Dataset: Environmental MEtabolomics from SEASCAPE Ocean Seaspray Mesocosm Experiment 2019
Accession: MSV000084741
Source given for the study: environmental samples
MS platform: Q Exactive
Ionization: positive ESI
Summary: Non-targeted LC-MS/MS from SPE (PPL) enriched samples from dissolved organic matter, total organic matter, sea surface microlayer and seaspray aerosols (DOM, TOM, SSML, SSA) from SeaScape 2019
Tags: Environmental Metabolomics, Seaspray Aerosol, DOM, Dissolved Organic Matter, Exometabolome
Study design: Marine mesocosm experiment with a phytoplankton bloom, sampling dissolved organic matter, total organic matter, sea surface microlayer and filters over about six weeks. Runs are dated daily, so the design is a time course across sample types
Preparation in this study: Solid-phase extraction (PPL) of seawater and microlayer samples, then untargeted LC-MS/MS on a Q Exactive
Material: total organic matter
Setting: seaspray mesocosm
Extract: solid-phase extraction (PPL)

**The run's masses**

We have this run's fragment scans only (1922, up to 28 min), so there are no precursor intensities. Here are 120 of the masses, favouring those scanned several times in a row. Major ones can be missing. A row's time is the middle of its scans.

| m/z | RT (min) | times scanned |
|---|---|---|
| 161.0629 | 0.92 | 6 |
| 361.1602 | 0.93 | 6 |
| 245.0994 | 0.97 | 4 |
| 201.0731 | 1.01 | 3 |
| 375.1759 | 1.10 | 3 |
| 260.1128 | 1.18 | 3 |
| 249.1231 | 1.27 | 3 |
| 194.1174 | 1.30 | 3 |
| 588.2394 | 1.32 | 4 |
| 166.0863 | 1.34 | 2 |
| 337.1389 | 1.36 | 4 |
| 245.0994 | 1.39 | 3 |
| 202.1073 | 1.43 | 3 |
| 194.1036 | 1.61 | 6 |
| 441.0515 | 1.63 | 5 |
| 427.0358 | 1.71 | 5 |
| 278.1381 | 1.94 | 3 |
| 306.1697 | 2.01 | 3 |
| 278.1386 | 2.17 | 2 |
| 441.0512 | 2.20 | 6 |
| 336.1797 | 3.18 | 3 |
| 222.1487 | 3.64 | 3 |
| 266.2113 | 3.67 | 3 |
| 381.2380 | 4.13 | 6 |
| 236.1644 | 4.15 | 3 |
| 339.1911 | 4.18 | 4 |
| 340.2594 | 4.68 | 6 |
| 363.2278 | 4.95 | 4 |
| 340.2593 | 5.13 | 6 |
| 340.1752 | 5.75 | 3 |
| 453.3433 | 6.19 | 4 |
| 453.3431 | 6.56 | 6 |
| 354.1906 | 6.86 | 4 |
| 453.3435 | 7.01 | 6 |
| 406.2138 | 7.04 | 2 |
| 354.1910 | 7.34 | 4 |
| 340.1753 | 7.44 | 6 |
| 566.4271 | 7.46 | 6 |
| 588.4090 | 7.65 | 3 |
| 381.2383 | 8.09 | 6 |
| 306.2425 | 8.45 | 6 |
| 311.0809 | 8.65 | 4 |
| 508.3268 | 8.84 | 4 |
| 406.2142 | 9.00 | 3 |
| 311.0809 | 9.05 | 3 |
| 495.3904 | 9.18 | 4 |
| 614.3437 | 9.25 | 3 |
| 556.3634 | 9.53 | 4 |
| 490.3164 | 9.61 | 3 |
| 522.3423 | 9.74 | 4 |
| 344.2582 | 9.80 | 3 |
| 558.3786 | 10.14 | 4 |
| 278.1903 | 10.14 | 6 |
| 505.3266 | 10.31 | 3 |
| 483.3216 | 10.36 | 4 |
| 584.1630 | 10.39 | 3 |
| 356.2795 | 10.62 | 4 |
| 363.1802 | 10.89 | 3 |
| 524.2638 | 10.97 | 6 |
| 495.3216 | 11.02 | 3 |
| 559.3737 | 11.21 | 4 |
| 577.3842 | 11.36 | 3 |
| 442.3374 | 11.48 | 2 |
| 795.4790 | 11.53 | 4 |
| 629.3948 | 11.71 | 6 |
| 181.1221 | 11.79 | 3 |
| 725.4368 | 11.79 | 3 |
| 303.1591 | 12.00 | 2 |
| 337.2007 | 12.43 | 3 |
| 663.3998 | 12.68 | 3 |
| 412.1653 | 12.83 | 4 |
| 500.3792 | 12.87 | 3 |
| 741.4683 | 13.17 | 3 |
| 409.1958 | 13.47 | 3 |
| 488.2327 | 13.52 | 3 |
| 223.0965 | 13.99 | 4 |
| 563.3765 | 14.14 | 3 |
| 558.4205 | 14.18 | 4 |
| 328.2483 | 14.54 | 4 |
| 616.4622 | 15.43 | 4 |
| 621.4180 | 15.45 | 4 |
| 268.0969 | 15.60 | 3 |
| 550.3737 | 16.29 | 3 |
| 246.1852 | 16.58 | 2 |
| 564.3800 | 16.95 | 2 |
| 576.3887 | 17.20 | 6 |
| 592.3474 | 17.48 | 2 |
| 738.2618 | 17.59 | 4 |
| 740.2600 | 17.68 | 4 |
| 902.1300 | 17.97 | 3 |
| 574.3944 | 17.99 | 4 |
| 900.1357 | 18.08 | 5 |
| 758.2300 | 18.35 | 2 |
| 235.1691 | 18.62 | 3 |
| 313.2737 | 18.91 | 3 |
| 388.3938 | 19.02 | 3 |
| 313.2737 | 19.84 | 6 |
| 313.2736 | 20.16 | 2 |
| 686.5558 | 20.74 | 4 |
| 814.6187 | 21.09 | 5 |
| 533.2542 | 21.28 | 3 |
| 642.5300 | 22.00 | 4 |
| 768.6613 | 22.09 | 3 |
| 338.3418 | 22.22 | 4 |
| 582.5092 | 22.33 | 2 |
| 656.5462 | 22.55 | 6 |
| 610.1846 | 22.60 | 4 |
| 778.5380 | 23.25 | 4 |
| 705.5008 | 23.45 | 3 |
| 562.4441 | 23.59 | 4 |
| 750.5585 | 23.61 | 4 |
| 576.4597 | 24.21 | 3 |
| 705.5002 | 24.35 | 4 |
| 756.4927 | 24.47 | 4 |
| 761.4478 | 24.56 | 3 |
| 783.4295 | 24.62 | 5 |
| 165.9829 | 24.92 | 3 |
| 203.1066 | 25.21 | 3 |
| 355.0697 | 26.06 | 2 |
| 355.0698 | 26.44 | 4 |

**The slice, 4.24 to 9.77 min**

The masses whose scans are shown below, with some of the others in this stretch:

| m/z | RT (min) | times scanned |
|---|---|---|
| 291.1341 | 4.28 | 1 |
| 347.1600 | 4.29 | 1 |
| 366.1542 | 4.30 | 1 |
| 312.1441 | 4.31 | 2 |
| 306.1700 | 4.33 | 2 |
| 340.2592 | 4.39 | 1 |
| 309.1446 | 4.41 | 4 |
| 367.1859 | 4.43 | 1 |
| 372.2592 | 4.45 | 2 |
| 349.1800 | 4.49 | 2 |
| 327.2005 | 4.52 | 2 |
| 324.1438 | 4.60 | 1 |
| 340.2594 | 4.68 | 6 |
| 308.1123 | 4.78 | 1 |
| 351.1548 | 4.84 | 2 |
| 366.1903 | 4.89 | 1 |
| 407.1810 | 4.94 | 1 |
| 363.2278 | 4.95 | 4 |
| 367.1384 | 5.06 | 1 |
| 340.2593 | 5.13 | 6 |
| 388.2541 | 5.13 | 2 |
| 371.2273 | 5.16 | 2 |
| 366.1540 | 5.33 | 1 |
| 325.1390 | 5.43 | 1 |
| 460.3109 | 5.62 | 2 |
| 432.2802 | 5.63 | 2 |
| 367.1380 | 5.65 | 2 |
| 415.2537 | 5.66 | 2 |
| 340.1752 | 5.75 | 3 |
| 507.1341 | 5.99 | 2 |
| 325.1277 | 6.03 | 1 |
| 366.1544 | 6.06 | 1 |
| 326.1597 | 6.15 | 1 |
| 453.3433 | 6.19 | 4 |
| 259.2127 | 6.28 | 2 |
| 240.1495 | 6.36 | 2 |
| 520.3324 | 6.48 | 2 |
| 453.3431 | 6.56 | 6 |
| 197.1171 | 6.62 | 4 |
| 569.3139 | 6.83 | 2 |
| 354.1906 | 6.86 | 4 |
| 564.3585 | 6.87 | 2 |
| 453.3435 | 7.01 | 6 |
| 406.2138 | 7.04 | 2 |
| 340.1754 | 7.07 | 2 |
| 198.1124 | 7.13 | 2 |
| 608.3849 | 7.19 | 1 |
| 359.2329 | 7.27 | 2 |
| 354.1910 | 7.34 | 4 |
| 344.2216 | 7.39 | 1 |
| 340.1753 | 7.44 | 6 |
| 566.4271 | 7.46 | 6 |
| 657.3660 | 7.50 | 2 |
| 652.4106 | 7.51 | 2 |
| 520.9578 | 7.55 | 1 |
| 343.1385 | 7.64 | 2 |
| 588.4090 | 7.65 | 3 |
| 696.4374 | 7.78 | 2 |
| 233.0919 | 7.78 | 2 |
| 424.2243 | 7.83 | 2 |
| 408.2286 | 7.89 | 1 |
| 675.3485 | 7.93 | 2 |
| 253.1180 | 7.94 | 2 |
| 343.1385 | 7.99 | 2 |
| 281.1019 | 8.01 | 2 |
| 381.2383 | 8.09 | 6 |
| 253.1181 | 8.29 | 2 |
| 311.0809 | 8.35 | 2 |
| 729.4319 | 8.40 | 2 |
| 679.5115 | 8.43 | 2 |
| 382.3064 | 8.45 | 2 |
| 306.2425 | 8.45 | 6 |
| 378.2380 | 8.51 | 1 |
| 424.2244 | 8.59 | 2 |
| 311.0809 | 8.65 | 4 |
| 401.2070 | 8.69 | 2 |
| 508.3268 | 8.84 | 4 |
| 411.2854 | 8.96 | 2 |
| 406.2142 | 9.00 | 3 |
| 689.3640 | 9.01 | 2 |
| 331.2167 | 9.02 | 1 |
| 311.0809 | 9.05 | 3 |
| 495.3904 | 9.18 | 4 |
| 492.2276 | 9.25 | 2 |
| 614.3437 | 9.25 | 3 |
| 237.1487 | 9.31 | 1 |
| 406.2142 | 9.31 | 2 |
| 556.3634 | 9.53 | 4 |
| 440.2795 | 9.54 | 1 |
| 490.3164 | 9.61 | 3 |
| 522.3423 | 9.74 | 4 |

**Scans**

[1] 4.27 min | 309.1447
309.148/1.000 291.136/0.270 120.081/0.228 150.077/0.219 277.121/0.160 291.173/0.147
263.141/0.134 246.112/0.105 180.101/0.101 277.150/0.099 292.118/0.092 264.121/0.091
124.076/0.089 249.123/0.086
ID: Losses from the precursor: NH3 to 292.118, C2H4O2 to 249.123, C5H7NO3 to 180.101. By mass alone: 150.077 C6H8N5+, 124.076 C7H10NO+, 120.081 C8H10N+.

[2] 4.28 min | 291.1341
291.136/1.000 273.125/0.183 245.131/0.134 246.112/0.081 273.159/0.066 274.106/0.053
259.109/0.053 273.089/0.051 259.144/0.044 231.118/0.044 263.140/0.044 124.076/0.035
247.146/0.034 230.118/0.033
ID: Losses from the precursor: NH3 to 274.106, H2O to 273.125, CH4O to 259.109, CH3NO to 246.112. By mass alone: 124.076 C7H10NO+.

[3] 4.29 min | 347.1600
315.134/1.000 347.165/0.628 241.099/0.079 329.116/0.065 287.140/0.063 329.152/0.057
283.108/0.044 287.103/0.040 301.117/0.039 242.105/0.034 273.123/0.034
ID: Losses from the precursor: CH4O to 315.134. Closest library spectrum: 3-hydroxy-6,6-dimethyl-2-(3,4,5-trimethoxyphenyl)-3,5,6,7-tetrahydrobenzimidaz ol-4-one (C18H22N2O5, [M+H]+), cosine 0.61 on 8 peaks; too weak to name it.

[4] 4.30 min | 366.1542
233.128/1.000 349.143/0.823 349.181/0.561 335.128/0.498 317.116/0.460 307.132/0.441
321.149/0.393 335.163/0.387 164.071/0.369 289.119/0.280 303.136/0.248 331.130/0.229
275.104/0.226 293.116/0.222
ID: Unknown.

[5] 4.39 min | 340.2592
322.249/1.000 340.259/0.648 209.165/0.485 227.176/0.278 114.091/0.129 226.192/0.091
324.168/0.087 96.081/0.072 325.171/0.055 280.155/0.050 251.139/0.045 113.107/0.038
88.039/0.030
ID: Likely O=C1CCCCCNC(=O)CCCCCNC(=O)CCCCCN1 (C18H33N3O3, [M+H]+).
Fragment ions:
96.081 C6H10N+
114.091 C6H12NO+
209.165 C12H21N2O+ (loss of C6H13NO2)
226.192 C12H24N3O+ (loss of C6H10O2)
227.176 C12H23N2O2+ (loss of C6H11NO)
322.249 C18H32N3O2+ (loss of H2O)
340.259 precursor
Ranked candidates for C18H33N3O3 [M+H]+:
O=C1CCCCCNC(=O)CCCCCNC(=O)CCCCCN1 0.72
other 0.28

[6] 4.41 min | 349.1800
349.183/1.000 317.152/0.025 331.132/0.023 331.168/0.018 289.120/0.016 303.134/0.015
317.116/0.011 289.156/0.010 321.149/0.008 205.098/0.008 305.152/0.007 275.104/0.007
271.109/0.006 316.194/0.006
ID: Likely metal adduct ion.

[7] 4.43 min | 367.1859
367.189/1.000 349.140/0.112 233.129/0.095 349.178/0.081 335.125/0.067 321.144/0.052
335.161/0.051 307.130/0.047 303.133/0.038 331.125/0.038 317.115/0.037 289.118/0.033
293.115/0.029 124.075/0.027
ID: Losses from the precursor: C2H6O to 321.144.

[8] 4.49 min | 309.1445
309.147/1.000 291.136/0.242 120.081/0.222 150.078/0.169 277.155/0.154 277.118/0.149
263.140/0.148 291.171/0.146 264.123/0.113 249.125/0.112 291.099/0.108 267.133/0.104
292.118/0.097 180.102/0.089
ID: Losses from the precursor: NH3 to 292.118, CH4O to 277.118, C2H2O to 267.133, CH3NO to 264.123. By mass alone: 150.078 C6H8N5+, 120.081 C8H10N+.

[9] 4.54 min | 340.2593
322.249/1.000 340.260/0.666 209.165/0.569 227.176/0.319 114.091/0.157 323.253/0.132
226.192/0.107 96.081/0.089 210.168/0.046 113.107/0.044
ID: Likely O=C1CCCCCNC(=O)CCCCCNC(=O)CCCCCN1 (C18H33N3O3, [M+H]+). Likely class: Lactams.
Fragment ions:
96.081 C6H10N+
113.107 C6H13N2+
114.091 C6H12NO+
209.165 C12H21N2O+ (loss of C6H13NO2)
226.192 C12H24N3O+ (loss of C6H10O2)
227.176 C12H23N2O2+ (loss of C6H11NO)
322.249 C18H32N3O2+ (loss of H2O)
340.260 precursor
Ranked candidates for C18H33N3O3 [M+H]+:
O=C1CCCCCNC(=O)CCCCCNC(=O)CCCCCN1 0.75
other 0.25

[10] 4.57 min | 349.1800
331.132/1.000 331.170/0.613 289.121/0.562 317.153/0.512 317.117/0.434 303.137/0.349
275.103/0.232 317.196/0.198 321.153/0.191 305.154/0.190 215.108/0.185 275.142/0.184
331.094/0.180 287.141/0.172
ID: Likely metal adduct ion.

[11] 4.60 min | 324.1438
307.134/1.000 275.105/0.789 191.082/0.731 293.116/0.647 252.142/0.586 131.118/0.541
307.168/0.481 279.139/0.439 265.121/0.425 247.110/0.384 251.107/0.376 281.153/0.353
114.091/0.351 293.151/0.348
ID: Tentative composition C16H22NO6+. This spectrum alone may not be enough to confirm it. Much of the strong signal is not assigned to this ion.

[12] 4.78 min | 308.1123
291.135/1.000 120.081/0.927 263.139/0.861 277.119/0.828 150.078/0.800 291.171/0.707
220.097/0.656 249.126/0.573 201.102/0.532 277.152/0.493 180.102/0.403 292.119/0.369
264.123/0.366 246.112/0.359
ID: Losses from the precursor: CO2 to 264.123. By mass alone: 150.078 C6H8N5+, 120.081 C8H10N+.

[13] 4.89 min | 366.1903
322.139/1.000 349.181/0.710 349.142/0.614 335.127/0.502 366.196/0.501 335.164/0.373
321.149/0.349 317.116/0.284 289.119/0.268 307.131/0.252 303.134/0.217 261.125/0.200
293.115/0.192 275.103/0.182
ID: Unknown.

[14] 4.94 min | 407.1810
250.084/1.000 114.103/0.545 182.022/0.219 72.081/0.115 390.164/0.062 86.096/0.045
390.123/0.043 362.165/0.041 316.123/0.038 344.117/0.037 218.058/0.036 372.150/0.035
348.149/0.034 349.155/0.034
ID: By mass alone: 114.103 C5H12N3+, 72.081 C4H10N+.

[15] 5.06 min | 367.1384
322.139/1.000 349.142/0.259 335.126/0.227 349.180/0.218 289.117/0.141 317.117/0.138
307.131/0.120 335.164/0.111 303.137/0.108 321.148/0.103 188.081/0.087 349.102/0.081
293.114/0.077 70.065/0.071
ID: Tentative composition C18H23O8+. This spectrum alone may not be enough to confirm it.

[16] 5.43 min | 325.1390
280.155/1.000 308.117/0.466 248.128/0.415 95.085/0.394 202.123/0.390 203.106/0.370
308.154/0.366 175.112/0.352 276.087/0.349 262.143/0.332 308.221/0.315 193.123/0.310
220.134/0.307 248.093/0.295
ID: Likely metal adduct ion.

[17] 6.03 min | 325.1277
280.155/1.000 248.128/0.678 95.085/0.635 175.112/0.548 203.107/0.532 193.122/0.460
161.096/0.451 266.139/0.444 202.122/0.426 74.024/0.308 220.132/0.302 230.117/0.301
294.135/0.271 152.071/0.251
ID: Tentative composition C16H21O7+. This spectrum alone may not be enough to confirm it.

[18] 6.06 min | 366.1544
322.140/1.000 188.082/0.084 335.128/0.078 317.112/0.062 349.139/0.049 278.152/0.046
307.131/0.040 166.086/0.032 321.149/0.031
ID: Ion C18H24NO7+, likely [M+NH4]+ of C18H20O7; structure open.

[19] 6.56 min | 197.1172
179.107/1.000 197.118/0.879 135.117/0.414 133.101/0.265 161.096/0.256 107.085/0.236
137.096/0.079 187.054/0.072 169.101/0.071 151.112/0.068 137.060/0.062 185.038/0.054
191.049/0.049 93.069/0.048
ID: C11H16O3, seen as [M+H]+. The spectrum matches Loliolide, CC1(C)CC(O)CC2(C)OC(=O)C=C12 (MSI level 2). Compound class: Organoheterocyclic compounds / Benzofurans.
Fragment ions:
93.069 C7H9+ (loss of C4H8O3)
107.085 C8H11+ (loss of C3H6O3)
133.101 C10H13+ (loss of CH2O2 + H2O)
135.117 C10H15+ (loss of CH2O3)
137.060 C8H9O2+ (loss of C3H8O)
137.096 C9H13O+ (loss of C2H4O2)
151.112 C10H15O+ (loss of CH2O2)
161.096 C11H13O+ (loss of 2 H2O)
179.107 C11H15O2+ (loss of H2O)
197.118 precursor

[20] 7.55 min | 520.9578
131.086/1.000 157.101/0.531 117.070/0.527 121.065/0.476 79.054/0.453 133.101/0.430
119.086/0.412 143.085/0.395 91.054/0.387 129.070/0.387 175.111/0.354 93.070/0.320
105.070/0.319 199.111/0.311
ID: By mass alone: 157.101 C12H13+, 143.085 C11H11+, 133.101 C10H13+, 131.086 C10H11+, 129.070 C10H9+, 121.065 C8H9O+, 119.086 C9H11+, 117.070 C9H9+, 105.070 C8H9+, 93.070 C7H9+, 91.054 C7H7+, 79.054 C6H7+.

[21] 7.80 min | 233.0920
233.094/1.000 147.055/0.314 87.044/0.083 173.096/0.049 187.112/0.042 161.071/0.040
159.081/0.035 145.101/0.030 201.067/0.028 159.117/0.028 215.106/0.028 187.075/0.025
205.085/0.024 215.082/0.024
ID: Tentative formulas, best first: C12H13N2O3+ 0.91. If right, neutral C12H12N2O3, [M+H]+. Assuming C12H13N2O3+: assigned product ions: 215.082 C12H11N2O2+, 161.071 C9H9N2O+, 159.081 C11H11O+, 147.055 C8H7N2O+, 145.101 C11H13+, 87.044 C4H7O2+.

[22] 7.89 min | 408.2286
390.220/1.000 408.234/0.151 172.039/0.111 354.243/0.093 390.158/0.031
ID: Tentative composition C23H35ClNO3+.
Fragment ions:
172.039 C10H6NO2+
354.243 C23H32NO2+
390.220 C23H33ClNO2+ (loss of H2O)
408.234 precursor
Ranked candidates for C23H34ClNO3 [M+H]+:
CCCCCC(O)c1ccc(N2CCC(Cl)C2CC=CCCCC(=O)O)cc1 0.36
Pinnarine, CC1=CCC2CCCC3(CCCC3C(C)C=CC(O)C=C(Cl)CCOC1=O)N2 0.11
other 0.53

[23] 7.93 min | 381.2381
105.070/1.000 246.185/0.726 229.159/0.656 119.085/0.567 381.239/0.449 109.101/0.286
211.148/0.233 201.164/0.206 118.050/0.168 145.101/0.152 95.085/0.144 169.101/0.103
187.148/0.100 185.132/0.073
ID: C20H33N2O5+ fits the precursor's mass; [M+H]+ of C20H32N2O5. Structure not assigned.
Fragment ions:
95.085 C7H11+
105.070 C8H9+
109.101 C8H13+
118.050 C4H8NO3+
119.085 C9H11+
145.101 C11H13+
169.101 C13H13+
185.132 C14H17+ (loss of C6H16N2O5)
187.148 C14H19+ (loss of C6H14N2O5)
201.164 C15H21+ (loss of C5H12N2O5)
229.159 C16H21O+ (loss of C4H12N2O4)
246.185 C16H24NO+ (loss of C4H9NO4)
381.239 precursor

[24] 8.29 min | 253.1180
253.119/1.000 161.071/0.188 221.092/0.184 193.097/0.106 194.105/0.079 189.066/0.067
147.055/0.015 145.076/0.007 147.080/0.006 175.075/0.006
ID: Ion C12H17N2O4+, likely [M+H]+ of C12H16N2O4; structure open.
Fragment ions:
147.055 C8H7N2O+ (loss of C4H10O3)
161.071 C9H9N2O+ (loss of C3H8O3)
189.066 C10H9N2O2+
193.097 C10H13N2O2+ (loss of C2H4O2)
194.105 C10H14N2O2+•
221.092 C11H13N2O3+ (loss of CH4O)
253.119 precursor
Ranked candidates for C12H16N2O4 [M+H]+:
methyl 3-[5-(3-methoxy-3-oxopropyl)pyrazin-2-yl]propanoate, COC(=O)CCc1cnc(CCC(=O)OC)cn1 0.11
other 0.89

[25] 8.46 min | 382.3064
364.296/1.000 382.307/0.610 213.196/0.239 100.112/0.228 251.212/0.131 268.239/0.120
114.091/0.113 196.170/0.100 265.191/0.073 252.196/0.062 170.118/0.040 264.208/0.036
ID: Ion C21H40N3O3+, likely [M+H]+ of C21H39N3O3; structure open. Likely class: Lactams.
Fragment ions:
100.112 C6H14N+
114.091 C6H12NO+
170.118 C9H16NO2+
196.170 C12H22NO+ (loss of C9H18N2O2)
213.196 C12H25N2O+ (loss of C9H15NO2)
251.212 C15H27N2O+ (loss of C6H13NO2)
252.196 C15H26NO2+ (loss of C6H14N2O)
265.191 C15H25N2O2+ (loss of C6H15NO)
268.239 C15H30N3O+ (loss of C6H10O2)
364.296 C21H38N3O2+ (loss of H2O)
382.307 precursor
Ranked candidates for C21H39N3O3 [M+H]+:
O=C1CCCCCCCC(=O)NCCCCCC(=O)NCCCCCCN1 (in silico) 0.21
other 0.79

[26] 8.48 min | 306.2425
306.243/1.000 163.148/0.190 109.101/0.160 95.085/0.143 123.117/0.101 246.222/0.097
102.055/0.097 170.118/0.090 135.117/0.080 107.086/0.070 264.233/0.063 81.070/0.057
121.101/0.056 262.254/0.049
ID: The ion is C19H32NO2+.
Fragment ions:
81.070 C6H9+
95.085 C7H11+
102.055 C4H8NO2+
107.086 C8H11+ (loss of C11H21NO2)
109.101 C8H13+ (loss of C11H19NO2)
121.101 C9H13+ (loss of C10H19NO2)
123.117 C9H15+ (loss of C10H17NO2)
135.117 C10H15+ (loss of C9H17NO2)
163.148 C12H19+ (loss of C7H13NO2)
170.118 C9H16NO2+ (loss of C10H16)
246.222 C17H28N+ (loss of C2H4O2)
262.254 C18H32N+ (loss of CO2)
264.233 C17H30NO+ (loss of C2H2O)
306.243 precursor

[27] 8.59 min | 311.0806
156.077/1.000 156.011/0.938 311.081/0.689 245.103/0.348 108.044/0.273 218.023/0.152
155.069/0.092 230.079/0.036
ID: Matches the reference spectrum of Sulfadimethoxine. Formula C12H14N4O4S, ion [M+H]+, structure COc1cc(NS(=O)(=O)c2ccc(N)cc2)nc(OC)n1. Class: Benzenoids > Benzene and substituted derivatives.
Fragment ions:
108.044 C6H6NO+
156.011 C6H6NO2S+ (*S(=O)(=O)c1ccc(N)cc1)
156.077 C6H10N3O2+ (*Nc1cc(OC)nc(OC)n1)
218.023 C6H8N3O4S+ (*S(=O)(=O)Nc1cc(OC)nc(OC)n1)
245.103 C12H13N4O2+ (loss of H2O2S)
311.081 precursor

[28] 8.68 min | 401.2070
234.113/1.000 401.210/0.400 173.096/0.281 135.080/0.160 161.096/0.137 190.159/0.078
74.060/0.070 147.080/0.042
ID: Ion C22H29N2O5+, likely [M+H]+ of C22H28N2O5; structure open.
Fragment ions:
74.060 C3H8NO+
135.080 C9H11O+
147.080 C10H11O+
161.096 C11H13O+
173.096 C12H13O+
190.159 C13H20N+
234.113 C13H16NO3+ (loss of C9H13NO2)
401.210 precursor
Ranked candidates for C22H28N2O5 [M+H]+:
CC(Cc1ccc(OCC2CNC(=O)O2)cc1)NCC(O)COc1ccccc1 (in silico) 0.20
other 0.80

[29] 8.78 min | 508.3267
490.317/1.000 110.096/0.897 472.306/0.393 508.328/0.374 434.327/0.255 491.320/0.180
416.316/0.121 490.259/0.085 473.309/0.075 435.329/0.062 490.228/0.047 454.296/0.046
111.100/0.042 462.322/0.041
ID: The ion is C28H46NO7+.
Fragment ions:
110.096 C7H12N+
416.316 C26H42NO3+ (loss of C2H4O4)
434.327 C26H44NO4+ (loss of C2H2O3)
454.296 C28H40NO4+ (loss of 3 H2O)
462.322 C27H44NO5+ (loss of CH2O2)
472.306 C28H42NO5+ (loss of 2 H2O)
490.317 C28H44NO6+ (loss of H2O)
508.328 precursor

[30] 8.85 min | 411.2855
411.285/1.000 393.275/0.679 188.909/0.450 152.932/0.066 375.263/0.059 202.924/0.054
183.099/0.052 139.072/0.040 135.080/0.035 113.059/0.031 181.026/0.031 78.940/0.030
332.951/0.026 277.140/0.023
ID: Ion C22H39N2O5+, likely [M+H]+ of C22H38N2O5; structure open. A better scan would help confirm this.
Fragment ions:
113.059 C6H9O2+
135.080 C9H11O+
393.275 C22H37N2O4+ (loss of H2O)
411.285 precursor

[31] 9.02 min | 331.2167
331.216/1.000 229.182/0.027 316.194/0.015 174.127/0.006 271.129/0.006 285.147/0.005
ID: Tentatively Leucomalachite green, CN(C)c1ccc(C(c2ccccc2)c2ccc(N(C)C)cc2)cc1 (C23H26N2, [M+H]+).
Fragment ions:
174.127 C12H16N+ (loss of C11H11N)
229.182 C16H23N+•
316.194 C22H24N2+•
331.216 precursor
Ranked candidates for C23H26N2 [M+H]+:
Leucomalachite green, CN(C)c1ccc(C(c2ccccc2)c2ccc(N(C)C)cc2)cc1 0.69
other 0.31

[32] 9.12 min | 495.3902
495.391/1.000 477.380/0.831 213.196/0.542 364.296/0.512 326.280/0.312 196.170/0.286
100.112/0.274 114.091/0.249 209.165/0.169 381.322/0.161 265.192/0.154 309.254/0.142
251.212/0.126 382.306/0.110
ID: Ion C27H51N4O4+, likely [M+H]+ of C27H50N4O4; structure open. Likely class: Lactams.
Fragment ions:
100.112 C6H14N+
114.091 C6H12NO+
196.170 C12H22NO+
209.165 C12H21N2O+
213.196 C12H25N2O+
251.212 C15H27N2O+
309.254 C18H33N2O2+ (loss of C9H18N2O2)
326.280 C18H36N3O2+ (loss of C9H15NO2)
364.296 C21H38N3O2+ (loss of C6H13NO2)
381.322 C21H41N4O2+ (loss of C6H10O2)
382.306 C21H40N3O3+ (loss of C6H11NO)
477.380 C27H49N4O3+ (loss of H2O)
495.391 precursor

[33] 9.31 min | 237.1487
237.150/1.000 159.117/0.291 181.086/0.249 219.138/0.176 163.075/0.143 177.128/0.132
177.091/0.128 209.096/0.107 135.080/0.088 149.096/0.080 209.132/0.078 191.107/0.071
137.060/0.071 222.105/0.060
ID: The ion is C14H21O3+.
Fragment ions:
135.080 C9H11O+ (loss of C5H10O2)
137.060 C8H9O2+ (loss of C6H12O)
149.096 C10H13O+ (loss of C4H8O2)
159.117 C12H15+ (loss of C2H6O3)
163.075 C10H11O2+ (loss of C4H10O)
177.091 C11H13O2+ (loss of C3H8O)
177.128 C12H17O+ (loss of C2H4O2)
181.086 C10H13O3+ (loss of C4H8)
191.107 C12H15O2+ (loss of C2H6O)
219.138 C14H19O2+ (loss of H2O)
237.150 precursor

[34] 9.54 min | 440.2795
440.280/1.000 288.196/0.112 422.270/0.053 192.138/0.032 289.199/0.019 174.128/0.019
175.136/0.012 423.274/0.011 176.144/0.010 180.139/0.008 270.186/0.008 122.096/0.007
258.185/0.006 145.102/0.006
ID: The ion is C27H38NO4+.
Fragment ions:
122.096 C8H12N+
145.102 C11H13+
174.128 C12H16N+
175.136 C12H17N+•
176.144 C12H18N+
180.139 C11H18NO+
192.138 C12H18NO+
258.185 C17H24NO+ (loss of C10H14O3)
270.186 C18H24NO+ (loss of C9H14O3)
288.196 C18H26NO2+ (loss of C9H12O2)
422.270 C27H36NO3+ (loss of H2O)
440.280 precursor

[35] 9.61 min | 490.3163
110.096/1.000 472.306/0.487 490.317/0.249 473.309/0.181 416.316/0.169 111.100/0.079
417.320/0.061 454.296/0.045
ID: Tentative composition C28H44NO6+.
Fragment ions:
110.096 C7H12N+
416.316 C26H42NO3+ (loss of C2H2O3)
454.296 C28H40NO4+ (loss of 2 H2O)
472.306 C28H42NO5+ (loss of H2O)
490.317 precursor

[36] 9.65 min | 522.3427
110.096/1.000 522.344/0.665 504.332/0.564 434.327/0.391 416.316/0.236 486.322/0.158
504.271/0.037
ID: The ion is C29H48NO7+.
Fragment ions:
110.096 C7H12N+
416.316 C26H42NO3+ (loss of C3H6O4)
434.327 C26H44NO4+ (loss of C3H4O3)
486.322 C29H44NO5+ (loss of 2 H2O)
504.332 C29H46NO6+ (loss of H2O)
522.344 precursor

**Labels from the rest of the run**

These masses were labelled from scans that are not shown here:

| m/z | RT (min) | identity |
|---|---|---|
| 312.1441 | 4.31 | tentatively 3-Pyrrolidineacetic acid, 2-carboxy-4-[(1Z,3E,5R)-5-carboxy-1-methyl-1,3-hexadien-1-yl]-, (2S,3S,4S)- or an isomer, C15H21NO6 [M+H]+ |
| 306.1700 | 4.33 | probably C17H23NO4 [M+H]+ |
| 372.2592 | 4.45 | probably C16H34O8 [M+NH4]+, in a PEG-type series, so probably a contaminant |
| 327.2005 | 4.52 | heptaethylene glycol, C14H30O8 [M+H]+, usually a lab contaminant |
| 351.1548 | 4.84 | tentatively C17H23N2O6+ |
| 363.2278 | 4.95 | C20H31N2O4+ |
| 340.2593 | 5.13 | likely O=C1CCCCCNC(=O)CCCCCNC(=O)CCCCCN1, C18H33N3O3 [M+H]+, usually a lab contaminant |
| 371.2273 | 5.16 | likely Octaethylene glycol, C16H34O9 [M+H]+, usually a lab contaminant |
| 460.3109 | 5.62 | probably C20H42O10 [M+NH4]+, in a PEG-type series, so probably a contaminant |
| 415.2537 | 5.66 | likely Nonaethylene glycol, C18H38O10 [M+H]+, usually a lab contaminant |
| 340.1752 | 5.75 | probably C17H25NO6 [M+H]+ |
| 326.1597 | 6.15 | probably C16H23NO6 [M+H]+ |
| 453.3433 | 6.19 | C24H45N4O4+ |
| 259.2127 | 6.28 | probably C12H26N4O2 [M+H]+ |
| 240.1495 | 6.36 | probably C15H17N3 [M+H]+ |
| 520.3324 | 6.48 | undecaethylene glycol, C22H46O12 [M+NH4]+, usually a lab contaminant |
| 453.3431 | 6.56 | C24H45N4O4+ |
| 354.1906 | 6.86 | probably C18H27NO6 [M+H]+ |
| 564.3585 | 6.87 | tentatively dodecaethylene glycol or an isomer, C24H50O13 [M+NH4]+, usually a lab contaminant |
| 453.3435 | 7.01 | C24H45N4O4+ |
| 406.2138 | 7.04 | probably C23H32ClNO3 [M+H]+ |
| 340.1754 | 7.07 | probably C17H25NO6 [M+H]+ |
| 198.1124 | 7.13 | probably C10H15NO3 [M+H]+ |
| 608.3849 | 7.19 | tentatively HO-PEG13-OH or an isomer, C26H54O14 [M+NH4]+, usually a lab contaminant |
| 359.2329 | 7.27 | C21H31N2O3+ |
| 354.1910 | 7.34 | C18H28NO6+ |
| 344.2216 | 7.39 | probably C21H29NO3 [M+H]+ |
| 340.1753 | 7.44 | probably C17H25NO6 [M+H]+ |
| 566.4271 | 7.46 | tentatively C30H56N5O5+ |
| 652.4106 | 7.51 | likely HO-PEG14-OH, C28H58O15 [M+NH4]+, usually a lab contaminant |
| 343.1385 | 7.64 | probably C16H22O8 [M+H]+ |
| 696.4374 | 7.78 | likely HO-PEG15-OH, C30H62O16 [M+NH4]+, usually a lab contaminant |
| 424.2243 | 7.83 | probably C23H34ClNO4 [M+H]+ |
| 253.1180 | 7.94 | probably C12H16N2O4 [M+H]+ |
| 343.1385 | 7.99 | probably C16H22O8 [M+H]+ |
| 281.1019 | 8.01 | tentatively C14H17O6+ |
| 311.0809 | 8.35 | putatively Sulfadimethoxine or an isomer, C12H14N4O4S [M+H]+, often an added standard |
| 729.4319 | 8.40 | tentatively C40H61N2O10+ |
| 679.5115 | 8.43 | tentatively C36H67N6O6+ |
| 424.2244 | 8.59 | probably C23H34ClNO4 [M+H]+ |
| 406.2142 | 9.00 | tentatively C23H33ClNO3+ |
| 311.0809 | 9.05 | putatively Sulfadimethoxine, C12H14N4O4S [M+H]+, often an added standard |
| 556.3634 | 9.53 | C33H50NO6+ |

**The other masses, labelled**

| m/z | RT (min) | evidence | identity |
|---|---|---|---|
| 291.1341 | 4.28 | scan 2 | no label |
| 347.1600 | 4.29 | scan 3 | no label |
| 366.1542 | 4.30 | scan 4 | no label |
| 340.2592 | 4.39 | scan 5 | likely O=C1CCCCCNC(=O)CCCCCNC(=O)CCCCCN1, C18H33N3O3 [M+H]+, usually a lab contaminant |
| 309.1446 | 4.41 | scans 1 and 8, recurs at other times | no label (perhaps background, or a peak's tail) |
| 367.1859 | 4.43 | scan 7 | no label |
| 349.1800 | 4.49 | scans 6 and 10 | probably a metal adduct ion |
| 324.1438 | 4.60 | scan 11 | tentatively C16H22NO6+ (the spectrum may be mixed) |
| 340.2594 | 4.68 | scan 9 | likely O=C1CCCCCNC(=O)CCCCCNC(=O)CCCCCN1, C18H33N3O3 [M+H]+, usually a lab contaminant |
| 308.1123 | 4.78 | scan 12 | no label |
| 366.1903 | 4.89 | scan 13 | no label |
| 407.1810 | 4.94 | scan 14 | no label |
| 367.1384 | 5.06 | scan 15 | tentatively C18H23O8+ |
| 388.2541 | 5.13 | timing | probably [M+NH4]+ of the molecule that gives 371.2273 (likely Octaethylene glycol), usually a lab contaminant |
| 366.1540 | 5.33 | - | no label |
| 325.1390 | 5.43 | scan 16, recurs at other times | probably a metal adduct ion (perhaps background, or a peak's tail) |
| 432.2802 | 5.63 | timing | probably [M+NH4]+ of the molecule that gives 415.2537 (likely Nonaethylene glycol), usually a lab contaminant |
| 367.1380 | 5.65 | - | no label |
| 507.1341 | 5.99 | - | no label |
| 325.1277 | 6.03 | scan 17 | tentatively C16H21O7+ |
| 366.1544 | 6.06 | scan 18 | probably C18H20O7 [M+NH4]+ |
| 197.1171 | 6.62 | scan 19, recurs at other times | putatively Loliolide, C11H16O3 [M+H]+ (perhaps background, or a peak's tail) |
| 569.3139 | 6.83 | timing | probably [M+Na]+ of the molecule that gives 564.3585 (tentatively dodecaethylene glycol or an isomer), usually a lab contaminant |
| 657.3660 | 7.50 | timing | probably [M+Na]+ of the molecule that gives 652.4106 (likely HO-PEG14-OH), usually a lab contaminant |
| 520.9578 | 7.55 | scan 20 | no label |
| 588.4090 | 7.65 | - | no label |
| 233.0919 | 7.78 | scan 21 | no label |
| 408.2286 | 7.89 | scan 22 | tentatively C23H35ClNO3+ |
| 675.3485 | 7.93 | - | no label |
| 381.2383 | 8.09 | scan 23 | probably C20H32N2O5 [M+H]+ |
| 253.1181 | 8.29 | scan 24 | probably C12H16N2O4 [M+H]+ |
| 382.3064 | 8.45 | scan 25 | probably C21H39N3O3 [M+H]+ |
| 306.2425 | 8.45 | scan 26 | C19H32NO2+ |
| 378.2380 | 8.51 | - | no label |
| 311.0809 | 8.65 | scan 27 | putatively Sulfadimethoxine, C12H14N4O4S [M+H]+, often an added standard |
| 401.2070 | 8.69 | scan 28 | probably C22H28N2O5 [M+H]+ |
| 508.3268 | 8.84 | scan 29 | C28H46NO7+ |
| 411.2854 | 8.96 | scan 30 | probably C22H38N2O5 [M+H]+ |
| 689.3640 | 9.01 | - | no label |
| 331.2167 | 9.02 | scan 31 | tentatively Leucomalachite green, C23H26N2 [M+H]+ |
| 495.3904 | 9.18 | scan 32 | probably C27H50N4O4 [M+H]+ |
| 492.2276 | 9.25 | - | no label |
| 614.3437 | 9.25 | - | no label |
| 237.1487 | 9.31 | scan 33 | C14H21O3+ |
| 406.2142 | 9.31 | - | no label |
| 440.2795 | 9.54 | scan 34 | C27H38NO4+ |
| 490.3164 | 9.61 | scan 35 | tentatively C28H44NO6+ |
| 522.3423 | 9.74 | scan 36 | C29H48NO7+ |

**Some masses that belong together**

- At 5.16 min, 2 masses probably come from one molecule, likely Octaethylene glycol (C16H34O9), usually a lab contaminant: 371.2273 [M+H]+ and 388.2541 [M+NH4]+.
- At 5.66 min, 2 masses probably come from one molecule, likely Nonaethylene glycol (C18H38O10), usually a lab contaminant: 415.2537 [M+H]+ and 432.2802 [M+NH4]+.
- At 6.87 min, 2 masses probably come from one molecule, tentatively dodecaethylene glycol or an isomer (C24H50O13), usually a lab contaminant: 564.3585 [M+NH4]+ and 569.3139 [M+Na]+.
- At 7.51 min, 2 masses probably come from one molecule, likely HO-PEG14-OH (C28H58O15), usually a lab contaminant: 652.4106 [M+NH4]+ and 657.3660 [M+Na]+.